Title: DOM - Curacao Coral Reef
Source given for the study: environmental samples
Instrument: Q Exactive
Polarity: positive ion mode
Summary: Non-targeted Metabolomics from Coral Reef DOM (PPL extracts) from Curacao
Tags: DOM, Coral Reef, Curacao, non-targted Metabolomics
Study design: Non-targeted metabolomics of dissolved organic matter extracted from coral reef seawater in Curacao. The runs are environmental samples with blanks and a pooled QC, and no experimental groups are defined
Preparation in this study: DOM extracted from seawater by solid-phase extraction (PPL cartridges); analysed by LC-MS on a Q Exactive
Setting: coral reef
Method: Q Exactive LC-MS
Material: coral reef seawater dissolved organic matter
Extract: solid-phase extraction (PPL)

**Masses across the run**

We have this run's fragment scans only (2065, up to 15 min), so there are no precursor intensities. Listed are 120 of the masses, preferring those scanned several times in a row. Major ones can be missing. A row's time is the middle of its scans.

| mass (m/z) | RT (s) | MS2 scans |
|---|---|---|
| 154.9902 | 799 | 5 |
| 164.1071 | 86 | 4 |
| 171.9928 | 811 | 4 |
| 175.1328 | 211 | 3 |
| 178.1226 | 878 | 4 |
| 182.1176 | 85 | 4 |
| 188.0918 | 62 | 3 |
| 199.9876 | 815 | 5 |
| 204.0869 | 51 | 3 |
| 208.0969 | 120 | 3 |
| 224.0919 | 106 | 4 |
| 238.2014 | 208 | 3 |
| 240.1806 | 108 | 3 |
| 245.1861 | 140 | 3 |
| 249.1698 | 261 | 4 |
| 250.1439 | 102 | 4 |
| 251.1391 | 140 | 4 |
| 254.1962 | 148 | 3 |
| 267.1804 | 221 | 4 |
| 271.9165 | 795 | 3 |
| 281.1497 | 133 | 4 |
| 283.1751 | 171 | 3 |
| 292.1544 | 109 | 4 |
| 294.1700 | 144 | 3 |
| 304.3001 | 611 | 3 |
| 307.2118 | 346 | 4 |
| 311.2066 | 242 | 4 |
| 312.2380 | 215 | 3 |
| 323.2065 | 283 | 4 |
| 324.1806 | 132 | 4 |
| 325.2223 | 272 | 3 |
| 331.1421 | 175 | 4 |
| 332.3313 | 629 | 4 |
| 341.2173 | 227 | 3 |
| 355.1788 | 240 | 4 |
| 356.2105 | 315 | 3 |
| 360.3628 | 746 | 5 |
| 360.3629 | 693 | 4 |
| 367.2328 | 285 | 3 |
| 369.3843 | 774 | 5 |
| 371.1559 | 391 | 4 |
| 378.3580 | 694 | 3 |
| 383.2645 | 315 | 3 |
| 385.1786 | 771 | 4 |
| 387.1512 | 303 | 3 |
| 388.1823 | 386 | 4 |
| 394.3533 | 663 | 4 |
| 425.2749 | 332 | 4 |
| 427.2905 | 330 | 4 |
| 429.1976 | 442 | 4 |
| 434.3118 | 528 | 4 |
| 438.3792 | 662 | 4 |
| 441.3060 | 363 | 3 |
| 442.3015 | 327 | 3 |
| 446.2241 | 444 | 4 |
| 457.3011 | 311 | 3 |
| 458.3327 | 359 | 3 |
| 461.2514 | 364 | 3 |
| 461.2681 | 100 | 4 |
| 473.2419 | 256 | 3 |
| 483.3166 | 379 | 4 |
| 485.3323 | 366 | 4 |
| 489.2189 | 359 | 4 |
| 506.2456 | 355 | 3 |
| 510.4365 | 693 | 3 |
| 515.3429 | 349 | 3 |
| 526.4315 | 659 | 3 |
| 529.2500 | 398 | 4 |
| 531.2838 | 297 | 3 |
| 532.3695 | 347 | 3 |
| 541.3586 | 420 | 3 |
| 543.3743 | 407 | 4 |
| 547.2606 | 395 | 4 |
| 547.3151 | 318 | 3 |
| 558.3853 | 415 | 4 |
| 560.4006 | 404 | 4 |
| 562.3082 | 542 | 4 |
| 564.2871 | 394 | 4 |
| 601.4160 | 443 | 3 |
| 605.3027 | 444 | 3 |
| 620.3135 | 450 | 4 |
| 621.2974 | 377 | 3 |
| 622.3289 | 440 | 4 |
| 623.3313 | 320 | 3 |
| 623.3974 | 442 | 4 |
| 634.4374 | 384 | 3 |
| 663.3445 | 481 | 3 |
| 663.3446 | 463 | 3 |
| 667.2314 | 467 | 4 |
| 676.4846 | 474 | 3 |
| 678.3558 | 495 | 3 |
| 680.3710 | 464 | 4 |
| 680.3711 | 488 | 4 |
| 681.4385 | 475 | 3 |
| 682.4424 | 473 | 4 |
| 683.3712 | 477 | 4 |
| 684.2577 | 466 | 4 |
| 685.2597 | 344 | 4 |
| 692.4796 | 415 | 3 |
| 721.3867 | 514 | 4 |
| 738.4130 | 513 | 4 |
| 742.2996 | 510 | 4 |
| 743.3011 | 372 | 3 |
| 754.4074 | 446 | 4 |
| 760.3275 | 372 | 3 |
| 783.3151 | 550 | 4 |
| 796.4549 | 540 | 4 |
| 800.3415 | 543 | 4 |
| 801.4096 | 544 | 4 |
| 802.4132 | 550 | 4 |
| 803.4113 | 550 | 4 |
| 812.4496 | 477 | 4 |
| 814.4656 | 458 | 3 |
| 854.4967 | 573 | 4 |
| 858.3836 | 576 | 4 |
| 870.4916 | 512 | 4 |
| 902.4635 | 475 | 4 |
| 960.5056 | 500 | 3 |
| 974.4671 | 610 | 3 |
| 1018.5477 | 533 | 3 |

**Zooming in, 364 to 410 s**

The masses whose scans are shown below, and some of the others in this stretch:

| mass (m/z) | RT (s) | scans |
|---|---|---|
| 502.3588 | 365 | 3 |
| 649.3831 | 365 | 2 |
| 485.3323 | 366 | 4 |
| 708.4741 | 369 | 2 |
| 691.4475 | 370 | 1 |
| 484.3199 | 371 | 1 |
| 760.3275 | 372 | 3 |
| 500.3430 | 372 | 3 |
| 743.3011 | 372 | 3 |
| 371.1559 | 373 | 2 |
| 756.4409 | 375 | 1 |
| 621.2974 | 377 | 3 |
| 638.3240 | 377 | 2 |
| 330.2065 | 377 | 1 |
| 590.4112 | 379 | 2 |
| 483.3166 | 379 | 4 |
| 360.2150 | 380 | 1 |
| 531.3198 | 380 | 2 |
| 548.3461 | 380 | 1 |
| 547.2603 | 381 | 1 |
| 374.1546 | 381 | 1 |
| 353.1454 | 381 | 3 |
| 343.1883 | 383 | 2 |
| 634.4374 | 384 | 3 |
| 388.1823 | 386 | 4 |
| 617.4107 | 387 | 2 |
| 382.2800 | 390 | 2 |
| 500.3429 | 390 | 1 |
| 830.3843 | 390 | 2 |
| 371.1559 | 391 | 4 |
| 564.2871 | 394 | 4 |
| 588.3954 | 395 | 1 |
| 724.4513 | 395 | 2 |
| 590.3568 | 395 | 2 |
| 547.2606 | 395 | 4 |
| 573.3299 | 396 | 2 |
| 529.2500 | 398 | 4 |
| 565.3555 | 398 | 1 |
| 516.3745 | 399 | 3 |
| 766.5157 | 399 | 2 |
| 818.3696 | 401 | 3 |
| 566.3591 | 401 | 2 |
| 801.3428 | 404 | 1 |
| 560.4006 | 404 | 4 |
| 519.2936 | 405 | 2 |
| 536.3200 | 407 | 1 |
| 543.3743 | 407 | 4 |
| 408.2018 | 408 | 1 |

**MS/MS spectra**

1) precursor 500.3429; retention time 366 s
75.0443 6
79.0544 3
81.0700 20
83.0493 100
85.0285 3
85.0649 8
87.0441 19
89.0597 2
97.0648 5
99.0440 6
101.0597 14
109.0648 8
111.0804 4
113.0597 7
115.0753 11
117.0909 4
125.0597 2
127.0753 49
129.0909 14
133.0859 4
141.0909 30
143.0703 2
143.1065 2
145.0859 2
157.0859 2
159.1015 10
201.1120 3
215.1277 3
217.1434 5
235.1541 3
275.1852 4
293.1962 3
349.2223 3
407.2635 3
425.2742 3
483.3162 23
Ion C23H50NO10+, likely [M+NH4]+ of C23H46O10; structure open. (p = 0.92).
Annotated peaks: 75.0443 C3H7O2+; 81.0700 C6H9+; 83.0493 C5H7O+; 85.0649 C5H9O+; 87.0441 C4H7O2+; 97.0648 C6H9O+; 99.0440 C5H7O2+; 101.0597 C5H9O2+; 109.0648 C7H9O+; 111.0804 C7H11O+; 113.0597 C6H9O2+; 115.0753 C6H11O2+; 117.0909 C6H13O2+; 127.0753 C7H11O2+; 129.0909 C7H13O2+; 133.0859 C6H13O3+; 141.0909 C8H13O2+; 159.1015 C8H15O3+; 217.1434 C11H21O4+; 483.3162 C23H47O10+ (NH3 lost)

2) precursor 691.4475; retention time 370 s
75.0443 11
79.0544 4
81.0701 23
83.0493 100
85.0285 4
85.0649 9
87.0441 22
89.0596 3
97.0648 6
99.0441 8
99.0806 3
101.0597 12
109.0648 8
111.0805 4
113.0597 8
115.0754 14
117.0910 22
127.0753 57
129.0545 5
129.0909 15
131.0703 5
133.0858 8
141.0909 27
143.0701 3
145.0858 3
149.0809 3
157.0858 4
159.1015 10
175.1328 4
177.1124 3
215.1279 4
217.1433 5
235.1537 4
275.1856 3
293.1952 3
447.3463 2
Ion formula probably C32H67O15+. This ion alone may not settle the call. (p = 0.67).
Annotated peaks: 75.0443 C3H7O2+; 79.0544 C6H7+; 81.0701 C6H9+; 83.0493 C5H7O+; 85.0285 C4H5O2+; 85.0649 C5H9O+; 87.0441 C4H7O2+; 97.0648 C6H9O+; 99.0441 C5H7O2+; 101.0597 C5H9O2+; 109.0648 C7H9O+; 113.0597 C6H9O2+; 115.0754 C6H11O2+; 117.0910 C6H13O2+; 127.0753 C7H11O2+; 129.0545 C6H9O3+; 129.0909 C7H13O2+; 131.0703 C6H11O3+; 133.0858 C6H13O3+; 141.0909 C8H13O2+; 159.1015 C8H15O3+; 175.1328 C9H19O3+; 217.1433 C11H21O4+; 235.1537 C11H23O5+

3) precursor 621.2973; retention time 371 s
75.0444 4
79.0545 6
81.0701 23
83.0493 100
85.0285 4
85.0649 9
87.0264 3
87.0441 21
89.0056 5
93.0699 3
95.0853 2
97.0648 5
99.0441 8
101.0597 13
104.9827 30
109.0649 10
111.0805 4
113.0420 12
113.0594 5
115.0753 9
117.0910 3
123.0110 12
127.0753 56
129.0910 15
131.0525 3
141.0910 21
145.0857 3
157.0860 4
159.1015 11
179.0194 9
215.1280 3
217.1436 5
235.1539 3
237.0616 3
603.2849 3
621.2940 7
Fragments with one fitting formula: 159.1015 C8H15O3+, 141.0910 C8H13O2+, 129.0910 C7H13O2+, 127.0753 C7H11O2+, 115.0753 C6H11O2+, 113.0594 C6H9O2+, 109.0649 C7H9O+, 101.0597 C5H9O2+, 99.0441 C5H7O2+, 87.0441 C4H7O2+, 85.0649 C5H9O+, 83.0493 C5H7O+, 81.0701 C6H9+, 79.0545 C6H7+. Formula candidates: C26H53O12S2+, score 0.08. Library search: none.

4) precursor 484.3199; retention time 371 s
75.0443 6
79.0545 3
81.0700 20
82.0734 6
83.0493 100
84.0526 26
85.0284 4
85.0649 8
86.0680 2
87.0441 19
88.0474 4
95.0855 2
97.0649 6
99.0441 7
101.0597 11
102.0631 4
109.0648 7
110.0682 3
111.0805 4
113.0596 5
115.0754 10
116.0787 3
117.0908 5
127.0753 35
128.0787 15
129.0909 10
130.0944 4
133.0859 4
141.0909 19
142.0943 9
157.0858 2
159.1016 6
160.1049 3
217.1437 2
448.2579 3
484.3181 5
Fragments with one fitting formula: 159.1016 C8H15O3+, 141.0909 C8H13O2+, 129.0909 C7H13O2+, 127.0753 C7H11O2+, 115.0754 C6H11O2+, 113.0596 C6H9O2+, 109.0648 C7H9O+, 101.0597 C5H9O2+, 99.0441 C5H7O2+, 97.0649 C6H9O+, 87.0441 C4H7O2+, 85.0649 C5H9O+, 83.0493 C5H7O+, 81.0700 C6H9+, 75.0443 C3H7O2+. Formula candidates: C33H42NO2+, score 0.10. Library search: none.

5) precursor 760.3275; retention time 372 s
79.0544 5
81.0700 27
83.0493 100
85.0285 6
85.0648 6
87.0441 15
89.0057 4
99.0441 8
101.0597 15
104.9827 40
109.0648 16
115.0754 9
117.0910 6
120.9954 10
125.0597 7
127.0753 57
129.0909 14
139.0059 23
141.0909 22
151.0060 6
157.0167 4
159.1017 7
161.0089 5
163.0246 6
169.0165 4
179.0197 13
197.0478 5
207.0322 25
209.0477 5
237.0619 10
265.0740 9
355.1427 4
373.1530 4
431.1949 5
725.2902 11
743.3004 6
Precursor loses H2O + NH3 to 725.2902. Fragments with one fitting formula: 159.1017 C8H15O3+, 141.0909 C8H13O2+, 129.0909 C7H13O2+, 127.0753 C7H11O2+, 125.0597 C7H9O2+, 117.0910 C6H13O2+, 115.0754 C6H11O2+, 109.0648 C7H9O+, 101.0597 C5H9O2+, 99.0441 C5H7O2+, 87.0441 C4H7O2+, 85.0648 C5H9O+, 85.0285 C4H5O2+, 83.0493 C5H7O+, 81.0700 C6H9+. No confident formula. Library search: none.

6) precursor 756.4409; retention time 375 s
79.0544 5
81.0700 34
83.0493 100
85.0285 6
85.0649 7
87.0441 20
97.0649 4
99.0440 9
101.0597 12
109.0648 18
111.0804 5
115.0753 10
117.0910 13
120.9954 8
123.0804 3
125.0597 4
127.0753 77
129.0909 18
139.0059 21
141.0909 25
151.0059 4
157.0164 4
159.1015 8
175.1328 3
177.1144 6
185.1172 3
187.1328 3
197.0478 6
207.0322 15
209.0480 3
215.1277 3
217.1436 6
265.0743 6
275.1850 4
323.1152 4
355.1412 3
Fragments with one fitting formula: 159.1015 C8H15O3+, 141.0909 C8H13O2+, 129.0909 C7H13O2+, 127.0753 C7H11O2+, 117.0910 C6H13O2+, 115.0753 C6H11O2+, 111.0804 C7H11O+, 109.0648 C7H9O+, 101.0597 C5H9O2+, 99.0440 C5H7O2+, 87.0441 C4H7O2+, 85.0649 C5H9O+, 85.0285 C4H5O2+, 83.0493 C5H7O+, 81.0700 C6H9+. No confident formula. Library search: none.

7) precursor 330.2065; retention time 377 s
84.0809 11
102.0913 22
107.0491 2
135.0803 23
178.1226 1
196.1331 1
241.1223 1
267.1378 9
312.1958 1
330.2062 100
Tentatively CN(C)CC(O)COc1ccc(C(C)(C)c2ccc(O)cc2)cc1 or a related isomer (C20H27NO3, [M+H]+). (p = 0.51).
Ranked candidates for C20H27NO3 [M+H]+: CN(C)CC(O)COc1ccc(C(C)(C)c2ccc(O)cc2)cc1: 34%; CCNCC(O)COc1ccc(C(C)(C)c2ccc(O)cc2)cc1 (in silico): 7%; not listed: 59%
Annotated peaks: 84.0809 C5H10N+; 102.0913 C5H12NO+; 107.0491 C7H7O+; 135.0803 C9H11O+; 178.1226 C11H16NO+; 267.1378 C18H19O2+; 330.2062 C20H28NO3+ precursor

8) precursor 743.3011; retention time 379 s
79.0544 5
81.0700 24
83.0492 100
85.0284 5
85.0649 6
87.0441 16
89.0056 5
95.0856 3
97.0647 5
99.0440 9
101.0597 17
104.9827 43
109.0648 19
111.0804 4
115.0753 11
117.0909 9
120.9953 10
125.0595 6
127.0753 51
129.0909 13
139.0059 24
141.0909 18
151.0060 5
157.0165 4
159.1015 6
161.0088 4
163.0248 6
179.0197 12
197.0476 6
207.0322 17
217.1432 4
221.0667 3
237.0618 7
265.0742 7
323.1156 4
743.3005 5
Fragments with one fitting formula: 159.1015 C8H15O3+, 141.0909 C8H13O2+, 129.0909 C7H13O2+, 127.0753 C7H11O2+, 125.0595 C7H9O2+, 117.0909 C6H13O2+, 115.0753 C6H11O2+, 109.0648 C7H9O+, 101.0597 C5H9O2+, 99.0440 C5H7O2+, 87.0441 C4H7O2+, 85.0649 C5H9O+, 83.0492 C5H7O+, 81.0700 C6H9+. No confident formula. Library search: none.

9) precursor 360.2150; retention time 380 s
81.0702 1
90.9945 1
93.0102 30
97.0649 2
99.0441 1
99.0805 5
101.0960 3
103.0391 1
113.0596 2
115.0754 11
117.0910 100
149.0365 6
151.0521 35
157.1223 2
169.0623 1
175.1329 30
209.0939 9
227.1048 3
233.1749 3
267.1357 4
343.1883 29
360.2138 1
Ion formula probably C15H35ClNO6+. (p = 0.63).
Ranked candidates for C15H31ClO6 [M+NH4]+: CC(CO)OCC(C)OCC(C)OCC(C)OCC(O)CCl (in silico): 10%; CC(O)COC(C)COC(C)COC(C)COCC(O)CCl (in silico): 5%; not listed: 85%
Annotated peaks: 93.0102 C3H6ClO+; 99.0805 C6H11O+; 115.0754 C6H11O2+; 117.0910 C6H13O2+; 149.0365 C6H10ClO2+; 151.0521 C6H12ClO2+; 175.1329 C9H19O3+; 267.1357 C12H24ClO4+; 343.1883 C15H32ClO6+ (NH3 lost); 360.2138 C15H35ClNO6+ precursor

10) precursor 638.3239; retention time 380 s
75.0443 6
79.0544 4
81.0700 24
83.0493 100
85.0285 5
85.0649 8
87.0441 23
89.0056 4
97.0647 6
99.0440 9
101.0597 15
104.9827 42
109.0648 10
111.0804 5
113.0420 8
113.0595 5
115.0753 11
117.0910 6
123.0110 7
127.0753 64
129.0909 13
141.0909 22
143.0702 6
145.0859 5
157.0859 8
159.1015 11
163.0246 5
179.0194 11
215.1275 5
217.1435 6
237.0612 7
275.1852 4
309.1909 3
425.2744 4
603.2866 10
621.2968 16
Precursor loses NH3 to 621.2968. Fragments with one fitting formula: 159.1015 C8H15O3+, 157.0859 C8H13O3+, 145.0859 C7H13O3+, 143.0702 C7H11O3+, 141.0909 C8H13O2+, 129.0909 C7H13O2+, 127.0753 C7H11O2+, 117.0910 C6H13O2+, 115.0753 C6H11O2+, 113.0595 C6H9O2+, 111.0804 C7H11O+, 109.0648 C7H9O+, 101.0597 C5H9O2+, 99.0440 C5H7O2+, 97.0647 C6H9O+, 87.0441 C4H7O2+, 85.0649 C5H9O+, 83.0493 C5H7O+, 81.0700 C6H9+, 75.0443 C3H7O2+. No confident formula. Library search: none.

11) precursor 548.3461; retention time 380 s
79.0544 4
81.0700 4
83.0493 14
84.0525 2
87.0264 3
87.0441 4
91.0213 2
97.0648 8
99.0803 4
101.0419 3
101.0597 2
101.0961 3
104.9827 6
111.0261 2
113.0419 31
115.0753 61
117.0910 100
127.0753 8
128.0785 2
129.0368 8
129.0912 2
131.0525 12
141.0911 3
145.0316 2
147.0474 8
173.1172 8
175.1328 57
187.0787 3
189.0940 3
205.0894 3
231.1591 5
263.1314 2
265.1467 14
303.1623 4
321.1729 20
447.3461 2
Fragments with one fitting formula: 173.1172 C9H17O3+, 127.0753 C7H11O2+, 117.0910 C6H13O2+, 115.0753 C6H11O2+, 97.0648 C6H9O+, 83.0493 C5H7O+. No confident formula. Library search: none.

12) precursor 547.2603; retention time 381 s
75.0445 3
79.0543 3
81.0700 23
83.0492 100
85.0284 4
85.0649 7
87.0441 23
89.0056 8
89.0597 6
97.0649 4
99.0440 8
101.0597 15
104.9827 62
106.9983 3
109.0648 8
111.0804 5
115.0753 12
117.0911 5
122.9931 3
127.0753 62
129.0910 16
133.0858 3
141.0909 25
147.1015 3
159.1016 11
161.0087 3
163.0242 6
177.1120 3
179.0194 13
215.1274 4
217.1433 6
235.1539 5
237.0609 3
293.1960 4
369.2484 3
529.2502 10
Ion formula probably C35H35N2O4+. This spectrum alone may not be enough to confirm it. (p = 0.65).
Ranked candidates for C35H34N2O4 [M+H]+: O=C(NCCCCCNC(=O)OCC1c2ccccc2-c2ccccc21)OCC1c2ccccc2-c2ccccc21 (in silico): 12%; not listed: 88%
Annotated peaks: 81.0700 C6H9+; 83.0492 C5H7O+; 85.0284 C4H5O2+; 85.0649 C5H9O+; 87.0441 C4H7O2+; 99.0440 C5H7O2+; 101.0597 C5H9O2+; 109.0648 C7H9O+; 111.0804 C7H11O+; 115.0753 C6H11O2+; 117.0911 C6H13O2+; 127.0753 C7H11O2+; 129.0910 C7H13O2+; 141.0909 C8H13O2+; 159.1016 C8H15O3+; 215.1274 C11H19O4+; 217.1433 C11H21O4+

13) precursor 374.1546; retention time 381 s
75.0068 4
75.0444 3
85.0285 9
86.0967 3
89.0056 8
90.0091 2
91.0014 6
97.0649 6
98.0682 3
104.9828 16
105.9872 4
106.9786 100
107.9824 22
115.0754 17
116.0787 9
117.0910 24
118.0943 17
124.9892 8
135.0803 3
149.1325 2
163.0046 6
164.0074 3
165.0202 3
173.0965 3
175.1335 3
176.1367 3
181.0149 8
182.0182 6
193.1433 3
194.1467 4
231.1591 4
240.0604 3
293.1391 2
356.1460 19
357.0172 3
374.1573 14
Fragments with one fitting formula: 117.0910 C6H13O2+, 115.0754 C6H11O2+, 97.0649 C6H9O+, 85.0285 C4H5O2+. No confident formula. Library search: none.

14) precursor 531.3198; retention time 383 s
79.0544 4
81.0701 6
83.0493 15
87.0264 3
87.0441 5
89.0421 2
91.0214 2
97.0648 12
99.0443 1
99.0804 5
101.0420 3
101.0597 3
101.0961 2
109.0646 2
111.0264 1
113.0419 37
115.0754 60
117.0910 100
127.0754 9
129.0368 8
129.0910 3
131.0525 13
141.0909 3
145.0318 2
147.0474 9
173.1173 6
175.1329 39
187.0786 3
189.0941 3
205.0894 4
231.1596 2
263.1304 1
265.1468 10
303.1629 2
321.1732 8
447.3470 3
Formula C23H45F3N4O4S ([M+H]+), rings plus double bonds: 2. No structure assigned.
Annotated peaks: 81.0701 C6H9+; 83.0493 C5H7O+; 87.0441 C4H7O2+; 97.0648 C6H9O+; 99.0804 C6H11O+; 113.0419 C6H9S+; 115.0754 C6H11O2+; 117.0910 C6H13O2+; 127.0754 C7H11O2+; 129.0368 C6H9OS+; 131.0525 C6H11OS+; 173.1173 C9H17O3+; 175.1329 C9H19O3+; 321.1732 C13H23F2N4O3+

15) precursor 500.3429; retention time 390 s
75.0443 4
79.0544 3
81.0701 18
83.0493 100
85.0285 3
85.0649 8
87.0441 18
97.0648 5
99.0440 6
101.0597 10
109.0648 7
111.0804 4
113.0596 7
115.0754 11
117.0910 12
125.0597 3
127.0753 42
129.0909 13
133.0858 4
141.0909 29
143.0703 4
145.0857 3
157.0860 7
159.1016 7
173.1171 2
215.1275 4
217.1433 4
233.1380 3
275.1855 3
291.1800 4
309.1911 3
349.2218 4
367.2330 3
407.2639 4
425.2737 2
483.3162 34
Ion C23H50NO10+, likely [M+NH4]+ of C23H46O10; structure open. (p = 0.92).
Annotated peaks: 75.0443 C3H7O2+; 81.0701 C6H9+; 83.0493 C5H7O+; 85.0649 C5H9O+; 87.0441 C4H7O2+; 97.0648 C6H9O+; 99.0440 C5H7O2+; 101.0597 C5H9O2+; 109.0648 C7H9O+; 113.0596 C6H9O2+; 115.0754 C6H11O2+; 117.0910 C6H13O2+; 127.0753 C7H11O2+; 129.0909 C7H13O2+; 141.0909 C8H13O2+; 143.0703 C7H11O3+; 157.0860 C8H13O3+; 159.1016 C8H15O3+; 483.3162 C23H47O10+ (NH3 lost)

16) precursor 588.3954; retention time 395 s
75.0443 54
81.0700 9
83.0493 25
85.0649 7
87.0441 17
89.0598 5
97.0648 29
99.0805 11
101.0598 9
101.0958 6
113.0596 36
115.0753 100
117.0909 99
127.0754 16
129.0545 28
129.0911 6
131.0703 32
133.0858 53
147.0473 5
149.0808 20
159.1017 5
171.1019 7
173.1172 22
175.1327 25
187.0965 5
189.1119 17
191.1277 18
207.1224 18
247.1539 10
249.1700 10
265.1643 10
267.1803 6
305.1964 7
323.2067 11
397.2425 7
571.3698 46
Ion C27H58NO12+, likely [M+NH4]+ of C27H54O12; structure open. (p = 0.99).
Annotated peaks: 75.0443 C3H7O2+; 81.0700 C6H9+; 83.0493 C5H7O+; 85.0649 C5H9O+; 87.0441 C4H7O2+; 89.0598 C4H9O2+; 97.0648 C6H9O+; 99.0805 C6H11O+; 101.0598 C5H9O2+; 101.0958 C6H13O+; 113.0596 C6H9O2+; 115.0753 C6H11O2+; 117.0909 C6H13O2+; 127.0754 C7H11O2+; 129.0545 C6H9O3+; 129.0911 C7H13O2+; 131.0703 C6H11O3+; 133.0858 C6H13O3+; 149.0808 C6H13O4+; 159.1017 C8H15O3+; 171.1019 C9H15O3+; 173.1172 C9H17O3+; 175.1327 C9H19O3+; 187.0965 C9H15O4+; 189.1119 C9H17O4+; 191.1277 C9H19O4+; 207.1224 C9H19O5+; 247.1539 C12H23O5+; 249.1700 C12H25O5+; 265.1643 C12H25O6+; 267.1803 C12H27O6+; 305.1964 C15H29O6+; 323.2067 C15H31O7+; 397.2425 C18H37O9+; 571.3698 C27H55O12+ (NH3 lost)

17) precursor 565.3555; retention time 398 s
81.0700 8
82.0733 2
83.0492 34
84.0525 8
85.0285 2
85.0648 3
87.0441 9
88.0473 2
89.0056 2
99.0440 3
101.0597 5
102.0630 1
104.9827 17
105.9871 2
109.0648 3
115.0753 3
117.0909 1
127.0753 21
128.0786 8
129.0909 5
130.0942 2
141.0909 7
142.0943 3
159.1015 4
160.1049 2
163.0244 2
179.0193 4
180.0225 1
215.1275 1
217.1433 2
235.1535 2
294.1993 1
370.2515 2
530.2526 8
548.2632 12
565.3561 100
Ion C26H54NaO11+, likely [M+Na]+ of C26H54O11; structure open. This ion alone may not settle the call. (p = 0.71).
Annotated peaks: 81.0700 C6H9+; 83.0492 C5H7O+; 85.0285 C4H5O2+; 85.0648 C5H9O+; 87.0441 C4H7O2+; 99.0440 C5H7O2+; 101.0597 C5H9O2+; 104.9827 C2HO5+; 109.0648 C7H9O+; 115.0753 C6H11O2+; 117.0909 C6H13O2+; 127.0753 C7H11O2+; 129.0909 C7H13O2+; 141.0909 C8H13O2+; 159.1015 C8H15O3+; 163.0244 C5H7O6+; 179.0193 C5H7O7+; 217.1433 C11H21O4+; 235.1535 C11H23O5+; 565.3561 C26H54NaO11+ precursor

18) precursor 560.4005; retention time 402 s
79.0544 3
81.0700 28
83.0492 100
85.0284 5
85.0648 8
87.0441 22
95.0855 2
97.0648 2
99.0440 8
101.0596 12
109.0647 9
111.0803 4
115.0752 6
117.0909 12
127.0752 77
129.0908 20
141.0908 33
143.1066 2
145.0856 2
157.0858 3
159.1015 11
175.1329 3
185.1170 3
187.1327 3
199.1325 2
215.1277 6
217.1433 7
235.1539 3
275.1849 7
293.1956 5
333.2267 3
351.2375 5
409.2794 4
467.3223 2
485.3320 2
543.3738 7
Ion C26H58NO11+, likely [M+NH4]+ of C26H54O11; structure open. (p = 0.96).
Annotated peaks: 81.0700 C6H9+; 83.0492 C5H7O+; 85.0284 C4H5O2+; 85.0648 C5H9O+; 87.0441 C4H7O2+; 99.0440 C5H7O2+; 101.0596 C5H9O2+; 109.0647 C7H9O+; 111.0803 C7H11O+; 115.0752 C6H11O2+; 117.0909 C6H13O2+; 127.0752 C7H11O2+; 129.0908 C7H13O2+; 141.0908 C8H13O2+; 159.1015 C8H15O3+; 215.1277 C11H19O4+; 217.1433 C11H21O4+; 275.1849 C14H27O5+; 293.1956 C14H29O6+; 543.3738 C26H55O11+ (NH3 lost)

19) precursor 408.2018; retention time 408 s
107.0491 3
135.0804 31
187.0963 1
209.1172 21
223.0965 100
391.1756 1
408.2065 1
Ion C21H30NO7+, likely [M+NH4]+ of C21H26O7; structure open. (p = 0.99). Likely class: Benzene and substituted derivatives.
Ranked candidates for C21H26O7 [M+NH4]+: CC(C)(c1ccc(OCC(O)CO)cc1)c1ccc(OCC(O)C(=O)O)cc1 (in silico): 23%; not listed: 77%
Annotated peaks: 135.0804 C9H11O+; 209.1172 C12H17O3+; 223.0965 C12H15O4+; 408.2065 C21H30NO7+ precursor

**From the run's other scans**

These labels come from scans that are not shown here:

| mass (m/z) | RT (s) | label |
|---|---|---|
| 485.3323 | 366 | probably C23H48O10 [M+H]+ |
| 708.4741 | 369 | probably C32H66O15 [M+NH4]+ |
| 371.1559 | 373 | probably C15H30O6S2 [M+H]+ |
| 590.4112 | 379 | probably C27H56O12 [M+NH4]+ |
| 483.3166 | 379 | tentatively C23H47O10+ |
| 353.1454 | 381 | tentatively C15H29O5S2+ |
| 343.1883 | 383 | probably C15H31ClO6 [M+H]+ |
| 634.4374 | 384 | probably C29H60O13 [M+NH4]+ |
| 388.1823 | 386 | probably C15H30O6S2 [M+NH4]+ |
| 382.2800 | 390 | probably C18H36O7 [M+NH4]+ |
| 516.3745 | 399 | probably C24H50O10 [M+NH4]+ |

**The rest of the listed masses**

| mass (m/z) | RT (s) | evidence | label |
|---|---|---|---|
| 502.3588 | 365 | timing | probably [M+NH4]+ of the molecule that gives 485.3323 (C23H48O10) |
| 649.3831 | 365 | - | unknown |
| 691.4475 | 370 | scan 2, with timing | probably [M+H]+ of the molecule that gives 708.4741 (C32H66O15) |
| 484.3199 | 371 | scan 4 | unknown |
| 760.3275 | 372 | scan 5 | unknown |
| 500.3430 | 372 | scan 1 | probably C23H46O10 [M+NH4]+ |
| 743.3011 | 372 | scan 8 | unknown |
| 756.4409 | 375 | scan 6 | unknown |
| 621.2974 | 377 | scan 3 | unknown |
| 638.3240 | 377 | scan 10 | unknown |
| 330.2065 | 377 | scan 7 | tentatively CN(C)CC(O)COc1ccc(C(C)(C)c2ccc(O)cc2)cc1 or an isomer, C20H27NO3 [M+H]+, usually a lab contaminant |
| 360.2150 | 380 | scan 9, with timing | probably [M+NH4]+ of the molecule that gives 343.1883 (C15H31ClO6) |
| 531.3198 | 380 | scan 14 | probably C23H45F3N4O4S [M+H]+ |
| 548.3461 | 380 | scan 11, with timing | probably [M+NH4]+ of the molecule that gives 531.3198 (C23H45F3N4O4S) |
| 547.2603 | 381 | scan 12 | tentatively C35H35N2O4+ |
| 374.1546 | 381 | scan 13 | unknown |
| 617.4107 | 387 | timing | probably [M+H]+ of the molecule that gives 634.4374 (C29H60O13) |
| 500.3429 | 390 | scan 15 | probably C23H46O10 [M+NH4]+ |
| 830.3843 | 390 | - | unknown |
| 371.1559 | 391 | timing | probably [M+H]+ of the molecule that gives 388.1823 (C15H30O6S2) |
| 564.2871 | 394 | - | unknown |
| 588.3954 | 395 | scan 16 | probably C27H54O12 [M+NH4]+ |
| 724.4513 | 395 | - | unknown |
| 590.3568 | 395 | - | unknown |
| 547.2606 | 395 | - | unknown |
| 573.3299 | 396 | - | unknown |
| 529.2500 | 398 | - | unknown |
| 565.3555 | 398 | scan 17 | probably C26H54O11 [M+Na]+ |
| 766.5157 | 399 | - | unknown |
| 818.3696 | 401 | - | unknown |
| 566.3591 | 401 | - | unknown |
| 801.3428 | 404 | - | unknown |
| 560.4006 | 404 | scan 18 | probably C26H54O11 [M+NH4]+ |
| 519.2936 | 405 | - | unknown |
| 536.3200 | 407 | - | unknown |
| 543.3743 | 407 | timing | probably [M+H]+ of the molecule that gives 560.4006 (C26H54O11) |
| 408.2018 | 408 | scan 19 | probably C21H26O7 [M+NH4]+ |

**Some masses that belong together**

- At 366 s, 2 masses probably come from one molecule, C23H48O10: 485.3323 [M+H]+ and 502.3588 [M+NH4]+.
- At 369 s, 2 masses probably come from one molecule, C32H66O15: 708.4741 [M+NH4]+ and 691.4475 [M+H]+.
- At 380 s, 2 masses probably come from one molecule, C23H45F3N4O4S: 531.3198 [M+H]+ and 548.3461 [M+NH4]+.
- At 383 s, 2 masses probably come from one molecule, C15H31ClO6: 343.1883 [M+H]+ and 360.2150 [M+NH4]+.
- At 384 s, 2 masses probably come from one molecule, C29H60O13: 634.4374 [M+NH4]+ and 617.4107 [M+H]+.
- At 386 s, 2 masses probably come from one molecule, C15H30O6S2: 388.1823 [M+NH4]+ and 371.1559 [M+H]+.
- At 404 s, 2 masses probably come from one molecule, C26H54O11: 560.4006 [M+NH4]+ and 543.3743 [M+H]+.